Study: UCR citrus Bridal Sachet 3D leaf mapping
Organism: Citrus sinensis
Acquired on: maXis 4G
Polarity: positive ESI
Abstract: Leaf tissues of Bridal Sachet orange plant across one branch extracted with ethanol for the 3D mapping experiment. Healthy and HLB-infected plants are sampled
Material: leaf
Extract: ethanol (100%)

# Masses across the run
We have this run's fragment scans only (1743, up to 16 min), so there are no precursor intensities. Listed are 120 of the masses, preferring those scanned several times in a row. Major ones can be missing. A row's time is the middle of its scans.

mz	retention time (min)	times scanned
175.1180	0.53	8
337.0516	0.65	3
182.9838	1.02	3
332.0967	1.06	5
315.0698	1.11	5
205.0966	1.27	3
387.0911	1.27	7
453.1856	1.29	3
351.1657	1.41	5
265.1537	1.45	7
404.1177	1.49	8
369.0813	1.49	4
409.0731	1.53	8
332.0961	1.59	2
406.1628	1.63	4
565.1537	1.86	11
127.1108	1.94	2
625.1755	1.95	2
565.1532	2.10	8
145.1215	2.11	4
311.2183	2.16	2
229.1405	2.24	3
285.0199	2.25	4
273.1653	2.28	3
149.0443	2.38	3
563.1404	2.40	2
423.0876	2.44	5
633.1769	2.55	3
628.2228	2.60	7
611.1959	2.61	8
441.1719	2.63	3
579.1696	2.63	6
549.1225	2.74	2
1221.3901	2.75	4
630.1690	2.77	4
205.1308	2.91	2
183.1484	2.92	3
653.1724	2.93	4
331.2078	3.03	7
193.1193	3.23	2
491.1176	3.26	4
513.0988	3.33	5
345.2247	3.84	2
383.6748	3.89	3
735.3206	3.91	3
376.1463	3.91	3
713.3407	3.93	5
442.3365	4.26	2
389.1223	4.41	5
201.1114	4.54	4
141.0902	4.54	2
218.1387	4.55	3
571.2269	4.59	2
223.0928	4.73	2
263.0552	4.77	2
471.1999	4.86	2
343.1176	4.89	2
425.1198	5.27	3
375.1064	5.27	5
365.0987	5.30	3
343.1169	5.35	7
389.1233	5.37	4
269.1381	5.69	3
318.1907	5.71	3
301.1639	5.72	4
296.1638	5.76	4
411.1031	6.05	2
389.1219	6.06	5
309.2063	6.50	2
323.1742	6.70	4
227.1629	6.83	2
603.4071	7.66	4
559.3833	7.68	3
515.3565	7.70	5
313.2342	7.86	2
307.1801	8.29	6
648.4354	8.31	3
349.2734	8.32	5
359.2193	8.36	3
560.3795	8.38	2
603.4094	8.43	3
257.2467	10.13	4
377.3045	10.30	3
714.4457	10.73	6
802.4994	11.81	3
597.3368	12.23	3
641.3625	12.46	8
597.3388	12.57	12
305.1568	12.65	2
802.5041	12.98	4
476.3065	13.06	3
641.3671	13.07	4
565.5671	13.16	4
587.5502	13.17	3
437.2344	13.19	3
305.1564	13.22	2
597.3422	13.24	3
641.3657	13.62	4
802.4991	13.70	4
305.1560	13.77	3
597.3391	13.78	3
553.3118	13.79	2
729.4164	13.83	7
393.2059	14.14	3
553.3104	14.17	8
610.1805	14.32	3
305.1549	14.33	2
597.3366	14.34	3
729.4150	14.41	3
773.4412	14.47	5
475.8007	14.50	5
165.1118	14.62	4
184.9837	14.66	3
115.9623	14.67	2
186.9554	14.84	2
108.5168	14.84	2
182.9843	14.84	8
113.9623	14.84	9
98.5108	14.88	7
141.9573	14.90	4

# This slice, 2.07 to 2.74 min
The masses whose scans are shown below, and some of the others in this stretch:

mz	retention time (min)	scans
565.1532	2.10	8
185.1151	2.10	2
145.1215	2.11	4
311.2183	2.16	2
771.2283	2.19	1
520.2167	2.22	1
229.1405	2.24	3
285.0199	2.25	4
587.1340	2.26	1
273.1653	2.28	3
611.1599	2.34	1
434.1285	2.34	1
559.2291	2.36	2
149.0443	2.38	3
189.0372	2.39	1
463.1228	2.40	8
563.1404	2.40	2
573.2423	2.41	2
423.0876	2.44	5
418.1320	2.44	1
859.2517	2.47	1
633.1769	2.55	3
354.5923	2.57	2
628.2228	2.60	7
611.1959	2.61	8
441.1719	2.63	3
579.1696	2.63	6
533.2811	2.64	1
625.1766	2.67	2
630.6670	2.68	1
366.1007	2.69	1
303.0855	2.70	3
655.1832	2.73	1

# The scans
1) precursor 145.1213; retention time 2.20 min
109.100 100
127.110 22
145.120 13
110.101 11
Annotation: Ion C8H17O2+, likely [M+H]+ of C8H16O2; structure open. A better scan would help confirm this.
Possible structures for C8H16O2 [M+H]+ (probability): 2,2,3,4-tetramethyloxolan-3-ol, CC1COC(C)(C)C1(C)O: 0.06 | 2,4,6-trimethyloxan-3-ol, CC1CC(C)C(O)C(C)O1: 0.05 | 2,2,4-trimethyloxan-4-ol, CC1(O)CCOC(C)(C)C1: 0.03 | other: 0.86
Peak formulas, by exact mass: 109.100: C8H13+ (2 H2O lost) | 145.120: C8H17O2+ (precursor)

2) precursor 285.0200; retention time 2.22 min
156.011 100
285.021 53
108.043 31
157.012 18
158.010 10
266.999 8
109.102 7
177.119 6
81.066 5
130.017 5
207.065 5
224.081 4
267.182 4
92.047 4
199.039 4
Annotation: [M+H]+ of C10H9ClN4O2S, probably Sulfachloropyridazine, Nc1ccc(S(=O)(=O)Nc2ccc(Cl)nn2)cc1.
Possible structures for C10H9ClN4O2S [M+H]+ (probability): Sulfachloropyridazine, Nc1ccc(S(=O)(=O)Nc2ccc(Cl)nn2)cc1: 0.88 | Sulfaclozine, Nc1ccc(S(=O)(=O)Nc2cncc(Cl)n2)cc1: 0.04 | other: 0.08
Peak formulas, by exact mass: 108.043: C6H6NO+ | 156.011: C6H6NO2S+ (*S(=O)(=O)c1ccc(N)cc1) | 158.010: C5H5ClN3O+ | 285.021: C10H10ClN4O2S+ (precursor)

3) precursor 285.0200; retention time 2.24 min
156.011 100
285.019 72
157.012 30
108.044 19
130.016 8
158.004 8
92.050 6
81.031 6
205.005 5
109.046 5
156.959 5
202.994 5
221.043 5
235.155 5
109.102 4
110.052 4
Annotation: [M+H]+ of C10H9ClN4O2S; best candidate, uncertain: Sulfachloropyridazine, Nc1ccc(S(=O)(=O)Nc2ccc(Cl)nn2)cc1. Likely class: Benzene and substituted derivatives. A better scan would help confirm this.
Possible structures for C10H9ClN4O2S [M+H]+ (probability): Sulfachloropyridazine, Nc1ccc(S(=O)(=O)Nc2ccc(Cl)nn2)cc1: 0.54 | Sulfaclozine, Nc1ccc(S(=O)(=O)Nc2cncc(Cl)n2)cc1: 0.31 | sulfachlorpyrazine, Nc1ccc(S(=O)(=O)Nc2cnc(Cl)cn2)cc1: 0.03 | other: 0.12
Peak formulas, by exact mass: 108.044: C6H6NO+ | 130.016: C4H5ClN3+ | 156.011: C6H6NO2S+ | 205.005: C9H5N2O2S+ (CH5ClN2 lost) | 285.019: C10H10ClN4O2S+ (precursor)

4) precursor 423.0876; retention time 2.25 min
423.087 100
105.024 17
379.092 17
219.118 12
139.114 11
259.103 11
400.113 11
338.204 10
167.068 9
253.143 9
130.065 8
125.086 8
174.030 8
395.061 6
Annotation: Tentative composition C17H20NaO11+. A better scan would help confirm this.

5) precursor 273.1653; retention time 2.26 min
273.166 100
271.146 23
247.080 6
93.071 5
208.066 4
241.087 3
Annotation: Tentative composition C12H26NaO5+. This ion alone may not settle the call.

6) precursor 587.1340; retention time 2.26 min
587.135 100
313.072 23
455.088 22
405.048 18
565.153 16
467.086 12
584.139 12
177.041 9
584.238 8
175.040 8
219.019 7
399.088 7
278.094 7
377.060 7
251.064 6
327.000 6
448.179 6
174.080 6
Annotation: Tentative composition C26H28NaO14+. A better scan would help confirm this.

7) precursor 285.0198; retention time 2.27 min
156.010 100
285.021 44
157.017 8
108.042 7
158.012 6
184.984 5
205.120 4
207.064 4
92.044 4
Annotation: Tentatively Sulfaclozine, Nc1ccc(S(=O)(=O)Nc2cncc(Cl)n2)cc1 or a related isomer (C10H9ClN4O2S, [M+H]+). Likely class: Benzene and substituted derivatives. A better scan would help confirm this.

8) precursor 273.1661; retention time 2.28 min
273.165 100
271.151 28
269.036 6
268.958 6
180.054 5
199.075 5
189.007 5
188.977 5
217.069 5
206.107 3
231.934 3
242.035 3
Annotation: Ion formula C12H26NaO5+; adduct and structure open. This ion alone may not settle the call.

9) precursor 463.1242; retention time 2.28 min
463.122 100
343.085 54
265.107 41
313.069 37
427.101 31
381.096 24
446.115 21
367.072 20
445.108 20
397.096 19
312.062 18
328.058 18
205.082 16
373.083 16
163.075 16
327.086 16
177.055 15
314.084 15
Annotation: Ion formula C22H23O11+; adduct and structure open. A better scan would help confirm this.

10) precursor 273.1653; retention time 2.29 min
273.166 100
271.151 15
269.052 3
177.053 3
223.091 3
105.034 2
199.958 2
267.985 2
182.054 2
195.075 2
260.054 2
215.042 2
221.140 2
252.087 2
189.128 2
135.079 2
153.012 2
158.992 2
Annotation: Tentative composition C12H26NaO5+. This ion alone may not settle the call.

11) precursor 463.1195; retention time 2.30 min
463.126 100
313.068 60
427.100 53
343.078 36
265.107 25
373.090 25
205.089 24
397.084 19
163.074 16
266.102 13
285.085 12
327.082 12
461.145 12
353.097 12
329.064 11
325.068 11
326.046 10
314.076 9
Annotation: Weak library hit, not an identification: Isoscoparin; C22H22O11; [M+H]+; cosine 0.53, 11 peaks. Losses from the precursor: 2 H2O to 427.100.

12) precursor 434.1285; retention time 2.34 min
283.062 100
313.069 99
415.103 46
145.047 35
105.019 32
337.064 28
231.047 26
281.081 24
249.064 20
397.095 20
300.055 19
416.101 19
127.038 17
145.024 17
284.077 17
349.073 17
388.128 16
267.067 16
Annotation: Tentative composition C17H24NO12+. A better scan would help confirm this.

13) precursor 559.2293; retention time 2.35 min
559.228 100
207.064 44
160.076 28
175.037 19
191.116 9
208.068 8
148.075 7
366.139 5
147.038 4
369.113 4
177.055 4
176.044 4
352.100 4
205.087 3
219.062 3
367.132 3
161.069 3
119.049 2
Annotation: Ion C28H35N2O10+, likely [M+H]+ of C28H34N2O10; structure open.
Possible structures for C28H34N2O10 [M+H]+ (probability): CNCCc1c[nH]c2ccc(OC3OC(COC(=O)C=Cc4cc(OC)c(O)c(OC)c4)C(O)C(O)C3O)cc12 (in silico): 0.16 | other: 0.84
Peak formulas, by exact mass: 119.049: C8H7O+ | 148.075: C9H10NO+ | 160.076: C10H10NO+ | 161.069: C9H9N2O+ | 175.037: C10H7O3+ | 177.055: C10H9O3+ | 191.116: C11H15N2O+ | 207.064: C11H11O4+ | 352.100: C16H18NO8+ | 366.139: C14H24NO10+ | 559.228: C28H35N2O10+ (precursor)

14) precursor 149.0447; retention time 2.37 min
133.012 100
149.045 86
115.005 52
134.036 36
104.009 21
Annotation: Tentative composition C5H9O5+. A better scan would help confirm this.
Possible structures for C5H8O5 [M+H]+ (probability): Ribono-1,4-lactone, O=C1OC(CO)C(O)C1O: 0.11 | other: 0.89
Peak formulas, by exact mass: 133.012: C4H5O5+ (CH4 lost) | 149.045: C5H9O5+ (precursor)

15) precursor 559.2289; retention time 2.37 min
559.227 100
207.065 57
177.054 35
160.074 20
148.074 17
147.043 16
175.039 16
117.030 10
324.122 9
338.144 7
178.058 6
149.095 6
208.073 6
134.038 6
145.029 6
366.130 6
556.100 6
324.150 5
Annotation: Ion C28H35N2O10+, likely [M+H]+ of C28H34N2O10; structure open. A better scan would help confirm this.
Possible structures for C28H34N2O10 [M+H]+ (probability): CNCCc1c[nH]c2ccc(OC3OC(COC(=O)C=Cc4cc(OC)c(O)c(OC)c4)C(O)C(O)C3O)cc12 (in silico): 0.12 | other: 0.88
Peak formulas, by exact mass: 117.030: C3H5N2O3+ | 147.043: C9H7O2+ | 148.074: C9H10NO+ | 149.095: C10H13O+ | 175.039: C10H7O3+ | 177.054: C10H9O3+ | 207.065: C11H11O4+ | 208.073: C11H12O4+• | 324.122: C19H18NO4+ | 338.144: C13H24NO9+ | 559.227: C28H35N2O10+ (precursor)

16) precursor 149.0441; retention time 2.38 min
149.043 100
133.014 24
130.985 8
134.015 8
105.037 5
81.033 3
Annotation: Tentative composition C5H9O5+. A better scan would help confirm this.

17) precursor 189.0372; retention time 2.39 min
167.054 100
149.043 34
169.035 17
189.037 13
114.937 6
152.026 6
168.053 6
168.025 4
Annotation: Reads as siloxane background ion.

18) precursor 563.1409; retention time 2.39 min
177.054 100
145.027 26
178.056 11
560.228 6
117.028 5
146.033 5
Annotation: Tentative composition C26H27O14+. A better scan would help confirm this.
Peak formulas, by exact mass: 145.027: C9H5O2+ | 177.054: C10H9O3+

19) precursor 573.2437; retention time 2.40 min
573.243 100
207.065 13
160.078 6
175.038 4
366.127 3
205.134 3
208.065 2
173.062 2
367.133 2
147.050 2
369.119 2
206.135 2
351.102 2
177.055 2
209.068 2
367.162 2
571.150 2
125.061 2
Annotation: Tentative composition C29H37N2O10+. A better scan would help confirm this.
Peak formulas, by exact mass: 175.038: C10H7O3+ | 177.055: C13H7N+• | 205.134: C12H17N2O+ | 207.065: C11H11O4+ | 351.102: C12H19N2O10+ | 367.133: C13H23N2O10+ | 367.162: C21H23N2O4+

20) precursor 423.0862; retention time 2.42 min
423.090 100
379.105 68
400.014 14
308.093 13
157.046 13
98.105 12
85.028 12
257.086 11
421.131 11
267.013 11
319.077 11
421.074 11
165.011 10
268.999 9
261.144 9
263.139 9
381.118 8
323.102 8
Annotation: Tentative composition C17H20NaO11+. A better scan would help confirm this.

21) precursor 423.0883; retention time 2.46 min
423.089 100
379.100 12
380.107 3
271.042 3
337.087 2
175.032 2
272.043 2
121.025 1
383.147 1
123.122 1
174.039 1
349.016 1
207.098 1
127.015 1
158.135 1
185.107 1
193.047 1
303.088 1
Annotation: Ion C17H20NaO11+, likely [M+Na]+ of C17H20O11; structure open.
Peak formulas, by exact mass: 121.025: C5H6NaO2+ | 127.015: C7H4NaO+ | 193.047: C8H10NaO4+ | 207.098: C10H16NaO3+ | 271.042: C9H12NaO8+ | 337.087: C14H18NaO8+ (C3H2O3 lost) | 349.016: C13H10NaO10+ (C4H10O lost) | 379.100: C16H20NaO9+ (CO2 lost) | 423.089: C17H20NaO11+ (precursor)

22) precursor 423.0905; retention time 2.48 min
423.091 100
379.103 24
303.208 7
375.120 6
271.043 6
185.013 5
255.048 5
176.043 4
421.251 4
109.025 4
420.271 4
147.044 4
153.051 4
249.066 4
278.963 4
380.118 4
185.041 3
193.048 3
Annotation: Tentative composition C17H20NaO11+. A better scan would help confirm this.

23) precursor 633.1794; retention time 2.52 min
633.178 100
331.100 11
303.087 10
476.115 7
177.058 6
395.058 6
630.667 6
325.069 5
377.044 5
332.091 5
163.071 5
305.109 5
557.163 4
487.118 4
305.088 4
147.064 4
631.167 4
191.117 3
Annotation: Ion formula C28H34NaO15+; adduct and structure open. A better scan would help confirm this.

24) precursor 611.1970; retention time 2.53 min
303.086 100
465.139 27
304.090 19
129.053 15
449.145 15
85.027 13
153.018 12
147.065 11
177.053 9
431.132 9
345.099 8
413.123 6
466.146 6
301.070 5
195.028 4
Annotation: Level 2: Hesperidin | C28H34O15 | [M+H]+ | COc1ccc(C2CC(=O)c3c(O)cc(OC4OC(COC5OC(C)C(O)C(O)C5O)C(O)C(O)C4O)cc3O2)cc1O Isomers are not excluded.
Peak formulas, by exact mass: 85.027: C4H5O2+ | 129.053: C6H9O3+ | 147.065: C6H11O4+ | 153.018: C7H5O4+ | 177.053: C10H9O3+ | 195.028: C9H7O5+ | 303.086: C16H15O6+ | 413.123: C22H21O8+ | 431.132: C22H23O9+ | 449.145: C22H25O10+ | 465.139: C22H25O11+

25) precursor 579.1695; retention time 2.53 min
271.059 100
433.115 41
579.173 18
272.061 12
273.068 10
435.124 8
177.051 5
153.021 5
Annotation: Tentatively Isorhoifolin, CC1OC(OCC2OC(Oc3cc(O)c4c(=O)cc(-c5ccc(O)cc5)oc4c3)C(O)C(O)C2O)C(O)C(O)C1O or a related isomer (C27H30O14, [M+H]+).
Peak formulas, by exact mass: 271.059: C15H11O5+ | 435.124: C21H23O10+ | 579.173: C27H31O14+ (precursor)

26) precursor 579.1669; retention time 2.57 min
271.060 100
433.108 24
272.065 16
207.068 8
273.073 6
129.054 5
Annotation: Tentatively Isorhoifolin, CC1OC(OCC2OC(Oc3cc(O)c4c(=O)cc(-c5ccc(O)cc5)oc4c3)C(O)C(O)C2O)C(O)C(O)C1O or a related isomer (C27H30O14, [M+H]+).
Peak formulas, by exact mass: 129.054: C6H9O3+ | 271.060: C15H11O5+ | 273.073: C15H13O5+ | 433.108: C21H21O10+

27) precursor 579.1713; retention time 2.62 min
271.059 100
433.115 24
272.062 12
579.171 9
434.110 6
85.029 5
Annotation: Tentatively Isorhoifolin, CC1OC(OCC2OC(Oc3cc(O)c4c(=O)cc(-c5ccc(O)cc5)oc4c3)C(O)C(O)C2O)C(O)C(O)C1O or a related isomer (C27H30O14, [M+H]+).
Peak formulas, by exact mass: 85.029: C4H5O2+ | 271.059: C15H11O5+ | 579.171: C27H31O14+ (precursor)

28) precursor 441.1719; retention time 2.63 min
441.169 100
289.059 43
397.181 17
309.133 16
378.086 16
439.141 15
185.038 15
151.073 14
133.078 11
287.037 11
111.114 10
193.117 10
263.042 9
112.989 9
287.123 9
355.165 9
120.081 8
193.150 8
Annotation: Losses from the precursor: CO2 to 397.181. Fragments with one fitting formula: 120.081 C8H10N+. Commonly read as 120.081 (phenylalanine immonium), though other structures fit.

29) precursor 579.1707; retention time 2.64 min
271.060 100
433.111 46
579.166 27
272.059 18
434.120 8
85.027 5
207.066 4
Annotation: Tentatively Isorhoifolin, CC1OC(OCC2OC(Oc3cc(O)c4c(=O)cc(-c5ccc(O)cc5)oc4c3)C(O)C(O)C2O)C(O)C(O)C1O or a related isomer (C27H30O14, [M+H]+).
Peak formulas, by exact mass: 207.066: C11H11O4+ | 271.060: C15H11O5+ | 433.111: C21H21O10+ | 579.166: C27H31O14+ (precursor)

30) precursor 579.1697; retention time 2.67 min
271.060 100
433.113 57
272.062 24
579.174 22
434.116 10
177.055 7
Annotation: Tentatively Isorhoifolin, CC1OC(OCC2OC(Oc3cc(O)c4c(=O)cc(-c5ccc(O)cc5)oc4c3)C(O)C(O)C2O)C(O)C(O)C1O or a related isomer (C27H30O14, [M+H]+).
Peak formulas, by exact mass: 271.060: C15H11O5+ | 433.113: C21H21O10+ | 579.174: C27H31O14+ (precursor)

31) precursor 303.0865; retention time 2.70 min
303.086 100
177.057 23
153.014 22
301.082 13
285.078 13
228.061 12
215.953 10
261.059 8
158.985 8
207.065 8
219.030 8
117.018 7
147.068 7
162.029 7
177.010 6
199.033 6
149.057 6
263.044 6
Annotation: Tentative composition C16H15O6+. May be an in-source fragment.

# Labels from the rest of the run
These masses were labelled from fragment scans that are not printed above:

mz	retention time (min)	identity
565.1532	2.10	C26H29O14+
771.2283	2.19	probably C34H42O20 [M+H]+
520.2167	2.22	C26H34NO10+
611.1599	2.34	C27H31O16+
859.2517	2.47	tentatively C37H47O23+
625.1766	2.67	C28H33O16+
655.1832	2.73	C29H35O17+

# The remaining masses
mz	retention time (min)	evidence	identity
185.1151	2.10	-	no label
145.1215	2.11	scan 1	probably C8H16O2 [M+H]+
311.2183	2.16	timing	probably [2M+Na]+ of the molecule that gives 145.1215 (C8H16O2)
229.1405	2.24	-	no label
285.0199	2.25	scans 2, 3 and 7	likely Sulfachloropyridazine, C10H9ClN4O2S [M+H]+, often an added standard
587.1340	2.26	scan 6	tentatively C26H28NaO14+
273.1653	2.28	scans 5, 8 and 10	tentatively C12H26NaO5+
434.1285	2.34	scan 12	tentatively C17H24NO12+
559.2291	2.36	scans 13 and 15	probably C28H34N2O10 [M+H]+
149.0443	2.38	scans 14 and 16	tentatively C5H9O5+
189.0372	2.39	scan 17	probably a siloxane background ion
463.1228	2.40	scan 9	probably C22H23O11+
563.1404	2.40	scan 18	tentatively C26H27O14+
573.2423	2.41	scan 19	tentatively C29H37N2O10+
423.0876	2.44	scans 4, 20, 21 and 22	probably C17H20O11 [M+Na]+
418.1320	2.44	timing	probably [M+NH4]+ of the molecule that gives 423.0876 (C17H20O11)
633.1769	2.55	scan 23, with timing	probably [M+Na]+ of the molecule that gives 611.1959 (putatively Hesperidin or an isomer)
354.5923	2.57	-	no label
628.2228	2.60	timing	probably [M+NH4]+ of the molecule that gives 611.1959 (putatively Hesperidin or an isomer)
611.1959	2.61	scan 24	putatively Hesperidin or an isomer, C28H34O15 [M+H]+
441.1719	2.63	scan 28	no label
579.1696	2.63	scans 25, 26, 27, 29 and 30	tentatively Isorhoifolin or an isomer, C27H30O14 [M+H]+
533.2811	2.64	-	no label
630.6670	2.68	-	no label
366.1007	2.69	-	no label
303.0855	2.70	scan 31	tentatively C16H15O6+

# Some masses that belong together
- At 2.11 min, 2 masses probably come from one molecule, C8H16O2: 145.1215 [M+H]+ and 311.2183 [2M+Na]+.
- At 2.44 min, 2 masses probably come from one molecule, C17H20O11: 423.0876 [M+Na]+ and 418.1320 [M+NH4]+.
- At 2.61 min, 3 masses probably come from one molecule, putatively Hesperidin or an isomer (C28H34O15): 611.1959 [M+H]+, 633.1769 [M+Na]+ and 628.2228 [M+NH4]+.